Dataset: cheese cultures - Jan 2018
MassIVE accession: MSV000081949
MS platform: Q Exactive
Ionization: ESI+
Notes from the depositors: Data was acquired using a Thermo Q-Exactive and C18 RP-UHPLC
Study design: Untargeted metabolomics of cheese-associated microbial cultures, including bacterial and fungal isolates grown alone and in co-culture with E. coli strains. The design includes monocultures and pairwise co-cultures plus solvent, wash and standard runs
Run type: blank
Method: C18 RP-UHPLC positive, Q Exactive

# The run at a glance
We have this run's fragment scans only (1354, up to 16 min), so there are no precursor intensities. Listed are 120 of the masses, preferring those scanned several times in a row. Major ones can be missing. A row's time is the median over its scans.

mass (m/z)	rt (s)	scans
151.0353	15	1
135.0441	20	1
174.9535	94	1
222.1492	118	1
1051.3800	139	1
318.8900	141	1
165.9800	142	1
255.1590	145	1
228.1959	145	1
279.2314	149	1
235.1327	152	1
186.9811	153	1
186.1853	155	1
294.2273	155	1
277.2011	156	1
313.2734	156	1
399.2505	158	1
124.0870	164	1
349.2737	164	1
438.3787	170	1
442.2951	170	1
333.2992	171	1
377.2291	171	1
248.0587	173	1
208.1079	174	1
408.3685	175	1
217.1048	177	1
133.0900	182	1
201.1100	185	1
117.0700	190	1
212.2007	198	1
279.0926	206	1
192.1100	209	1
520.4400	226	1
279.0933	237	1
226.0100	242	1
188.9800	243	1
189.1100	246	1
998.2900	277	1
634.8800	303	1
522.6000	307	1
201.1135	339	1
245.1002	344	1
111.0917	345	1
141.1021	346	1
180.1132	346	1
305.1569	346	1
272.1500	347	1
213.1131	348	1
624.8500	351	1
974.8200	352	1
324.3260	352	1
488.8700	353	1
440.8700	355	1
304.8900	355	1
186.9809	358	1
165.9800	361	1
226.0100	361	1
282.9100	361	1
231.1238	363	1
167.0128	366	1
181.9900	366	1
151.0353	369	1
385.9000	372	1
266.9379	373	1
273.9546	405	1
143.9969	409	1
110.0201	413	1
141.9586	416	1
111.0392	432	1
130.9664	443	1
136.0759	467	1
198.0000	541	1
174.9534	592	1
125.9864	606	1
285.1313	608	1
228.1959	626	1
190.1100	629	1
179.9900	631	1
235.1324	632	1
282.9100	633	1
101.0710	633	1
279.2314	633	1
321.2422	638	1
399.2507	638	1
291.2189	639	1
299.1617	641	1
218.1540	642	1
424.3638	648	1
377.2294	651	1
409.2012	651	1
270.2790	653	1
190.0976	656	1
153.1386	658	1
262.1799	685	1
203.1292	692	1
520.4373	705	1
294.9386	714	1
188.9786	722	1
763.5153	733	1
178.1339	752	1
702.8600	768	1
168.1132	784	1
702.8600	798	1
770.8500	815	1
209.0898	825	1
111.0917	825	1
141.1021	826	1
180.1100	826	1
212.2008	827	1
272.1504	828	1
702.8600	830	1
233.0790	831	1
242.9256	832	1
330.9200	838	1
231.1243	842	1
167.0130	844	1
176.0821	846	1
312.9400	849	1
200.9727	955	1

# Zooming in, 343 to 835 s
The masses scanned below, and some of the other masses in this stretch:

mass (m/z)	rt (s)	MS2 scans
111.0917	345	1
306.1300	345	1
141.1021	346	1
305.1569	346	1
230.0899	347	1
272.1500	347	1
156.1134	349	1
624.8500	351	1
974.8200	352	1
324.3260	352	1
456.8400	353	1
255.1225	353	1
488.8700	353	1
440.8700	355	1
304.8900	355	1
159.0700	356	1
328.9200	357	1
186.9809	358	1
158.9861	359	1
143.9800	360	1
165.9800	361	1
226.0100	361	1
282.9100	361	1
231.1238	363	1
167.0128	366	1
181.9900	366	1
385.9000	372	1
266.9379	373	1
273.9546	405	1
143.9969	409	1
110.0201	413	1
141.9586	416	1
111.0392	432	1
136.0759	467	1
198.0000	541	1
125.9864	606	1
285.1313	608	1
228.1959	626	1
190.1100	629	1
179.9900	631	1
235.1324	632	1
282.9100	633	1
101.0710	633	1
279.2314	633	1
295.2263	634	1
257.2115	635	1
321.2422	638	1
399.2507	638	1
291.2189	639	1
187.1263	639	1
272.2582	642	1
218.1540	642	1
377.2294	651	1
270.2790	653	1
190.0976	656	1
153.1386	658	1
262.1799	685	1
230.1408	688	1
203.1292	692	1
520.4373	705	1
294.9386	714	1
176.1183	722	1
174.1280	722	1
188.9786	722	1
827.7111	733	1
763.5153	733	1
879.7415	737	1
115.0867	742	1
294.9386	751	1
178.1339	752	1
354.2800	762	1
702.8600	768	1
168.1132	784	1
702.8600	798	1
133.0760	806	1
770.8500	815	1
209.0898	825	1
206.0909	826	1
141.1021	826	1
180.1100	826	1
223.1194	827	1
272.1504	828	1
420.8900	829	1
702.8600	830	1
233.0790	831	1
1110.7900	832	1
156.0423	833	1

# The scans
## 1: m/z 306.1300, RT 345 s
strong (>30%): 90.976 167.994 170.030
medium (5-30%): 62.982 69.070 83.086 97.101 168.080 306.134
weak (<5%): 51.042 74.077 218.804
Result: Fragments with one fitting formula: 97.101 C7H13+, 83.086 C6H11+, 69.070 C5H9+.

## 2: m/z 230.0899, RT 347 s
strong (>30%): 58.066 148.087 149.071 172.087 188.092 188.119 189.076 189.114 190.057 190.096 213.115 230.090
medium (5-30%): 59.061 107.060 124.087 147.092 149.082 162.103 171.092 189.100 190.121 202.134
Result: Best ion formula, uncertain: C10H13N3NaO2+. Another ion of the same compound would help confirm this.
Assigned peaks: 58.066: C3H8N+; 59.061: C2H7N2+; 107.060: C6H7N2+; 124.087: C6H10N3+; 147.092: C9H11N2+; 148.087: C8H10N3+; 149.071: C8H9N2O+; 162.103: C9H12N3+; 172.087: C10H10N3+; 188.092: C9H13N2NaO+•; 189.076: C9H12NNaO2+•; 230.090: precursor

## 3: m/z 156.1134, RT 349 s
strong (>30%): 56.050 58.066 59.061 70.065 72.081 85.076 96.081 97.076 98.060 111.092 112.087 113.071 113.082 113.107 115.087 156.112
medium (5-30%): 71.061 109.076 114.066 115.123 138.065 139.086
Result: Best ion formula, uncertain: C7H14N3O+.
Assigned peaks: 56.050: C3H6N+; 58.066: C3H8N+; 59.061: C2H7N2+; 70.065: C4H8N+; 71.061: C3H7N2+; 72.081: C4H10N+; 85.076: C4H9N2+; 96.081: C6H10N+; 97.076: C5H9N2+; 98.060: C5H8NO+; 109.076: C6H9N2+; 111.092: C6H11N2+; 112.087: C5H10N3+; 113.071: C5H9N2O+; 113.107: C6H13N2+; 114.066: C4H8N3O+; 115.087: C5H11N2O+; 139.086: C7H11N2O+; 156.112: precursor

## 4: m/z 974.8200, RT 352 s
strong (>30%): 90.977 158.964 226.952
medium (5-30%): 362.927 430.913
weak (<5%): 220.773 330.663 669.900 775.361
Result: Likely salt cluster ion.

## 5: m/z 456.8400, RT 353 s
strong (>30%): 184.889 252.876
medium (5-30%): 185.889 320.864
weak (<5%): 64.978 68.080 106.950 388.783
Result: Likely inorganic or metal-containing ion.

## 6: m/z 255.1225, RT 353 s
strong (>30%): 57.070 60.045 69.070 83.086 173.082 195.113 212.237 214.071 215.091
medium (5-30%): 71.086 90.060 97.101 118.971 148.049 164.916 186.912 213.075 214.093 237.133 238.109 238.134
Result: Precursor loses C3H6 to 213.075. Fragments with one fitting formula: 173.082 C9H9N4+, 97.101 C7H13+, 83.086 C6H11+, 71.086 C5H11+, 69.070 C5H9+, 60.045 C2H6NO+, 57.070 C4H9+.

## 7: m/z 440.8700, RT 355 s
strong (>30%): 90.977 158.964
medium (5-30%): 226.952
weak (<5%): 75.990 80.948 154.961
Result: Likely inorganic or metal-containing ion.

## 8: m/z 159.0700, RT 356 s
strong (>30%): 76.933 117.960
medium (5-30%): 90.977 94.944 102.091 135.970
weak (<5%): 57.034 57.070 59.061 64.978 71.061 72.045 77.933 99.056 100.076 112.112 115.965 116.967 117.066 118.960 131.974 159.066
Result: Likely inorganic or metal-containing ion.

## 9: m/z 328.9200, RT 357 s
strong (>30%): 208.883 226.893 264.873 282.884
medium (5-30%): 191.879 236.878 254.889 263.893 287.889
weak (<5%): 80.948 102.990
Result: Likely inorganic or metal-containing ion.

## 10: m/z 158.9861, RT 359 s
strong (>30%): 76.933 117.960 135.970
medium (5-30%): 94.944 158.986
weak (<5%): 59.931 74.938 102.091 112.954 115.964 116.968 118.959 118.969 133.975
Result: Likely inorganic or metal-containing ion.

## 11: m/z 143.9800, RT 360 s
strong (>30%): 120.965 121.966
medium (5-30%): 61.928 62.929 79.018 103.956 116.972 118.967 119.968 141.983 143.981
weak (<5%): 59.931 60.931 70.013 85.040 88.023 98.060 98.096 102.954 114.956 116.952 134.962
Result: Likely inorganic or metal-containing ion.

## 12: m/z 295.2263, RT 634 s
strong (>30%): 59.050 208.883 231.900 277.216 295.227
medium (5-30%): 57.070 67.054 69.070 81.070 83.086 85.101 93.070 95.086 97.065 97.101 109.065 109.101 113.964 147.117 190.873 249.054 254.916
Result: Precursor loses H2O to 277.216. Fragments with one fitting formula: 147.117 C11H15+, 109.101 C8H13+, 109.065 C7H9O+, 97.101 C7H13+, 97.065 C6H9O+, 95.086 C7H11+, 93.070 C7H9+, 85.101 C6H13+, 83.086 C6H11+, 81.070 C6H9+, 69.070 C5H9+, 67.054 C5H7+, 59.050 C3H7O+, 57.070 C4H9+.

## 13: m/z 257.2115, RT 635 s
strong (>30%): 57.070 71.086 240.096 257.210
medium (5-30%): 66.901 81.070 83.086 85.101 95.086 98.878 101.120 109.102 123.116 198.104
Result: Likely formula C15H28O3 ([M+H]+, ion C15H29O3+).
Assigned peaks: 57.070: C4H9+; 71.086: C5H11+; 81.070: C6H9+; 83.086: C6H11+; 85.101: C6H13+; 95.086: C7H11+; 109.102: C8H13+; 123.116: C9H15+; 257.210: precursor

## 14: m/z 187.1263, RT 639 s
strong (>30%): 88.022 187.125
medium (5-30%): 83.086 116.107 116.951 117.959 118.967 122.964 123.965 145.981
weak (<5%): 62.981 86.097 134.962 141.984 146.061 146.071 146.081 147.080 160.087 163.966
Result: Fragments with one fitting formula: 83.086 C6H11+.

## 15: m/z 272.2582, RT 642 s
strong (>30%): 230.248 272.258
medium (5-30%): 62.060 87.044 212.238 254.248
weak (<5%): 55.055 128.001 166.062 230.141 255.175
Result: Tentatively N-dodecyl-N-(2-hydroxyethyl)acetamide, CCCCCCCCCCCCN(CCO)C(C)=O or a related isomer (C16H33NO2, [M+H]+). Class: Carboxylic acids and derivatives.
Assigned peaks: 62.060: C2H8NO+; 87.044: C4H7O2+; 212.238: C14H30N+; 230.248: C14H32NO+; 254.248: C16H32NO+; 272.258: precursor
Ranked candidates for C16H33NO2 [M+H]+: N-dodecyl-N-(2-hydroxyethyl)acetamide, CCCCCCCCCCCCN(CCO)C(C)=O (39%); none of these (61%)

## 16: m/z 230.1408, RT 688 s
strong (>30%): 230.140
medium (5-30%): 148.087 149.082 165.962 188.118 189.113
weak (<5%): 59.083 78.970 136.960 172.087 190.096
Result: Best ion formula, uncertain: C12H16N5+. This spectrum alone may not be enough to confirm it.
Assigned peaks: 148.087: C8H10N3+; 149.082: C7H9N4+; 172.087: C10H10N3+; 188.118: C11H14N3+; 189.113: C10H13N4+; 230.140: precursor

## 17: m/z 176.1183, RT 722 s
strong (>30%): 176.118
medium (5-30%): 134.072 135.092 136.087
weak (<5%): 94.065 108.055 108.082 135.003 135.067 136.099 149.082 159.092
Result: Composition C10H14N3+; not identified further. This scan alone may not settle the call.
Assigned peaks: 94.065: C6H8N+; 108.055: C5H6N3+; 108.082: C7H10N+; 134.072: C7H8N3+; 135.092: C8H11N2+; 136.087: C7H10N3+; 136.099: C8H12N2+•; 159.092: C10H11N2+; 176.118: precursor

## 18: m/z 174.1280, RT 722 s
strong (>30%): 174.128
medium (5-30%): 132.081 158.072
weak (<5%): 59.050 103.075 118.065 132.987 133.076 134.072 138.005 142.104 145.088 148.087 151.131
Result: Likely formula C12H15N ([M+H]+, ion C12H16N+).
Assigned peaks: 118.065: C8H8N+; 132.081: C9H10N+; 145.088: C10H11N+•; 174.128: precursor
Ranked candidates for C12H15N [M+H]+: 2,2,4-Trimethyl-1,2-dihydroquinoline, CC1=CC(C)(C)Nc2ccccc21 (29%); none of these (71%)

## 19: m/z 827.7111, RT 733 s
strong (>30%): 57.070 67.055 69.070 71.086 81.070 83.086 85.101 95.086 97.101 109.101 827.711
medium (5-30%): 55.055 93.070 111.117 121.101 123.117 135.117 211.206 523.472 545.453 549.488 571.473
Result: Likely formula C51H96O6 ([M+Na]+, ion C51H96NaO6+). Class: Glycerolipids.
Assigned peaks: 55.055: C4H7+; 57.070: C4H9+; 67.055: C5H7+; 69.070: C5H9+; 71.086: C5H11+; 81.070: C6H9+; 83.086: C6H11+; 85.101: C6H13+; 93.070: C7H9+; 95.086: C7H11+; 97.101: C7H13+; 109.101: C8H13+; 111.117: C8H15+; 121.101: C9H13+; 123.117: C9H15+; 135.117: C10H15+; 211.206: C14H27O+; 523.472: C33H63O4+; 545.453: C33H62NaO4+; 549.488: C35H65O4+; 827.711: precursor

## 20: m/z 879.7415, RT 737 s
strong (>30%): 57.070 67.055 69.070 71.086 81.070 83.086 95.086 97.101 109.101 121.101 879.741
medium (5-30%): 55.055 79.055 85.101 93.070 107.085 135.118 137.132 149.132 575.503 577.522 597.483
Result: Likely formula C55H100O6 ([M+Na]+, ion C55H100NaO6+). Class: Glycerolipids.
Assigned peaks: 55.055: C4H7+; 57.070: C4H9+; 67.055: C5H7+; 69.070: C5H9+; 71.086: C5H11+; 79.055: C6H7+; 81.070: C6H9+; 83.086: C6H11+; 85.101: C6H13+; 93.070: C7H9+; 95.086: C7H11+; 97.101: C7H13+; 107.085: C8H11+; 109.101: C8H13+; 121.101: C9H13+; 135.118: C10H15+; 137.132: C10H17+; 149.132: C11H17+; 577.522: C37H69O4+; 879.741: precursor

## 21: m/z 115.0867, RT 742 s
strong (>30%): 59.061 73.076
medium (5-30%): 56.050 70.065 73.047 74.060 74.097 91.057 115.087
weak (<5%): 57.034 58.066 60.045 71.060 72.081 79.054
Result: Likely formula C5H10N2O ([M+H]+, ion C5H11N2O+).
Assigned peaks: 56.050: C3H6N+; 59.061: C2H7N2+; 70.065: C4H8N+; 72.081: C4H10N+; 73.076: C3H9N2+; 74.060: C3H8NO+; 115.087: precursor
Ranked candidates for C5H10N2O [M+H]+: N-(1-aminopropylidene)acetamide, CCC(N)=NC(C)=O (6%); N-ethanimidoyl-N-methylacetamide, CC(=N)N(C)C(C)=O (5%); none of these (89%)

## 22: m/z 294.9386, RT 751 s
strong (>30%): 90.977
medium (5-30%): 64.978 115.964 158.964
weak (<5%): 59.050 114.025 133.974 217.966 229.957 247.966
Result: Likely salt cluster ion.

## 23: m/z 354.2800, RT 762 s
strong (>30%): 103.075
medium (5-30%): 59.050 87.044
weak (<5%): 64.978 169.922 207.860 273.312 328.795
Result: Fragments with one fitting formula: 103.075 C5H11O2+, 87.044 C4H7O2+, 59.050 C3H7O+.

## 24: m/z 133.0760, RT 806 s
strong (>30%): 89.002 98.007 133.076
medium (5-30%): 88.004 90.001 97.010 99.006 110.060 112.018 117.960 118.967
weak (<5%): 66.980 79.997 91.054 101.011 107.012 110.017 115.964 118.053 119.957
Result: Best ion formula, uncertain: C8H9N2+. May be an in-source fragment. Much of the strong signal is not assigned to this ion.

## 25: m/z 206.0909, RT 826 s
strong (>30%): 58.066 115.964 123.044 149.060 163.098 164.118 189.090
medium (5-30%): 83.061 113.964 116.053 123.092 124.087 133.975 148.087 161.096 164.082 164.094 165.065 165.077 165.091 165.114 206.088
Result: Fragments with one fitting formula: 148.087 C8H10N3+, 124.087 C6H10N3+, 123.092 C7H11N2+, 123.044 C7H7O2+, 83.061 C4H7N2+, 58.066 C3H8N+.

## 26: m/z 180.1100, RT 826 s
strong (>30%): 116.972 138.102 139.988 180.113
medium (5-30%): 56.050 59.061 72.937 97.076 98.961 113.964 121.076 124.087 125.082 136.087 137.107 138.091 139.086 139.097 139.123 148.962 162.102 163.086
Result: Fragments with one fitting formula: 139.097 C6H11N4+, 138.102 C7H12N3+, 136.087 C7H10N3+, 124.087 C6H10N3+, 97.076 C5H9N2+, 59.061 C2H7N2+, 56.050 C3H6N+.

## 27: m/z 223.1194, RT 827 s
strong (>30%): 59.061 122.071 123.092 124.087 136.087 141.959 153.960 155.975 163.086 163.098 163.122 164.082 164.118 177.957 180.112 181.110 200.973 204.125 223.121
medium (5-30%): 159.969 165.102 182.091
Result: Precursor loses C2H4O2 to 163.098. Fragments with one fitting formula: 165.102 C9H13N2O+, 164.118 C9H14N3+, 163.098 C8H11N4+, 136.087 C7H10N3+, 124.087 C6H10N3+, 123.092 C7H11N2+, 122.071 C6H8N3+, 59.061 C2H7N2+.

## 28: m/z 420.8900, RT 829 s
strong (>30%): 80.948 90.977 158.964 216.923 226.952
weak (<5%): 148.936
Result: Likely inorganic or metal-containing ion.

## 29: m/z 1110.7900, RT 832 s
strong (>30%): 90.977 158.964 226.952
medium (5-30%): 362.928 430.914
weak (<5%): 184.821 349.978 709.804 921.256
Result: Likely salt cluster ion.

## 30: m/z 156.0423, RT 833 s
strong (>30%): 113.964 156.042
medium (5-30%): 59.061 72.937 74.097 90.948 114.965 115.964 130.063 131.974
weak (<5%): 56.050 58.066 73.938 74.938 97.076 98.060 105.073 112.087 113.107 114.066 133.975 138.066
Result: Precursor loses H3PO4 to 58.066. Fragments with one fitting formula: 59.061 C2H7N2+, 58.066 C3H8N+, 56.050 C3H6N+.

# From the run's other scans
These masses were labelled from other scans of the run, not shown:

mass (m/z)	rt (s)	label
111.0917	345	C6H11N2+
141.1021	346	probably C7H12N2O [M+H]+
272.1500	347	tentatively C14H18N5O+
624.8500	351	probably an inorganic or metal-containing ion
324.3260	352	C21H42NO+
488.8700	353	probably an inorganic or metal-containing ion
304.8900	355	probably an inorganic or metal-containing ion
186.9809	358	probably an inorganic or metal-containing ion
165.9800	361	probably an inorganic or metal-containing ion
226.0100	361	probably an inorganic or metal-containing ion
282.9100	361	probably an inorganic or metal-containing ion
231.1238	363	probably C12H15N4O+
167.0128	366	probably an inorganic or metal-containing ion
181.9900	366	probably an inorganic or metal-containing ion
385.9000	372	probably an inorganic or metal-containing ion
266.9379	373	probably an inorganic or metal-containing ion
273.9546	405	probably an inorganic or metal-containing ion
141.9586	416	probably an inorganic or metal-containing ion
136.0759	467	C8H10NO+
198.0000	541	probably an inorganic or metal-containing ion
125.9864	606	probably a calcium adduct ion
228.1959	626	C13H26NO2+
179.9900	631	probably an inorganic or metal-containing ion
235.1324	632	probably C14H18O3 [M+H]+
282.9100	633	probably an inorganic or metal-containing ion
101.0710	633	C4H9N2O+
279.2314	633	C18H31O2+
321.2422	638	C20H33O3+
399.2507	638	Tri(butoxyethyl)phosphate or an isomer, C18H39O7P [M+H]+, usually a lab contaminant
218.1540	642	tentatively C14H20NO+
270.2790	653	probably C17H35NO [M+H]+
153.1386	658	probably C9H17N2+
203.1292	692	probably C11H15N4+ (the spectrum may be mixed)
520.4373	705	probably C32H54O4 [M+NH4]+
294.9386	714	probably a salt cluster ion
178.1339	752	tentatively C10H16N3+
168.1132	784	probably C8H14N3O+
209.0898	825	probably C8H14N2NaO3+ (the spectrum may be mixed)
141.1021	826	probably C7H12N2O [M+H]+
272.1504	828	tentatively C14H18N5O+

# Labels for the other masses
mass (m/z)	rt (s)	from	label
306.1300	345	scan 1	unknown
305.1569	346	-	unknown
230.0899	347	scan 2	tentatively C10H13N3NaO2+
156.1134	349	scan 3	tentatively C7H14N3O+
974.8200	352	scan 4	probably a salt cluster ion
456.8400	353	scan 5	probably an inorganic or metal-containing ion
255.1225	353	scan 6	unknown
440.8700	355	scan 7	probably an inorganic or metal-containing ion
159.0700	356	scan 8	probably an inorganic or metal-containing ion
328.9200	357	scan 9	probably an inorganic or metal-containing ion
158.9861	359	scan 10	probably an inorganic or metal-containing ion
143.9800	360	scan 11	probably an inorganic or metal-containing ion
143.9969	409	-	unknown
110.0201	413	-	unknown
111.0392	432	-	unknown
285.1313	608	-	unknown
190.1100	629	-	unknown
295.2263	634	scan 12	unknown
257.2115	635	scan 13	probably C15H28O3 [M+H]+
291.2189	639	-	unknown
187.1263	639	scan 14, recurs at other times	unknown (perhaps background, or a peak's tail)
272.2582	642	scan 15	tentatively N-dodecyl-N-(2-hydroxyethyl)acetamide or an isomer, C16H33NO2 [M+H]+, usually a lab contaminant
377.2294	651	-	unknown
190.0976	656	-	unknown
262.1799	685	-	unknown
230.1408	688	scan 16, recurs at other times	tentatively C12H16N5+ (perhaps background, or a peak's tail)
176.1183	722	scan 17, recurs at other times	probably C10H14N3+ (perhaps background, or a peak's tail)
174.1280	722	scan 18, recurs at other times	probably C12H15N [M+H]+ (perhaps background, or a peak's tail)
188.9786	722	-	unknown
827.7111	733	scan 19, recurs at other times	probably C51H96O6 [M+Na]+ (perhaps background, or a peak's tail)
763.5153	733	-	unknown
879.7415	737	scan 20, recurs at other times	probably C55H100O6 [M+Na]+ (perhaps background, or a peak's tail)
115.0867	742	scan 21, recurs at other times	probably C5H10N2O [M+H]+ (perhaps background, or a peak's tail)
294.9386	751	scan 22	probably a salt cluster ion
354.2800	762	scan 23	unknown
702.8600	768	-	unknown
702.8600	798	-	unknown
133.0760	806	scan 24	tentatively C8H9N2+ (the spectrum may be mixed)
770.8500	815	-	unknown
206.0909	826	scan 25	unknown
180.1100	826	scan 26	unknown
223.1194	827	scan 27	unknown
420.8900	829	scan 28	probably an inorganic or metal-containing ion
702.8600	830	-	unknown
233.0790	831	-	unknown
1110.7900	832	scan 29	probably a salt cluster ion
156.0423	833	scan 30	unknown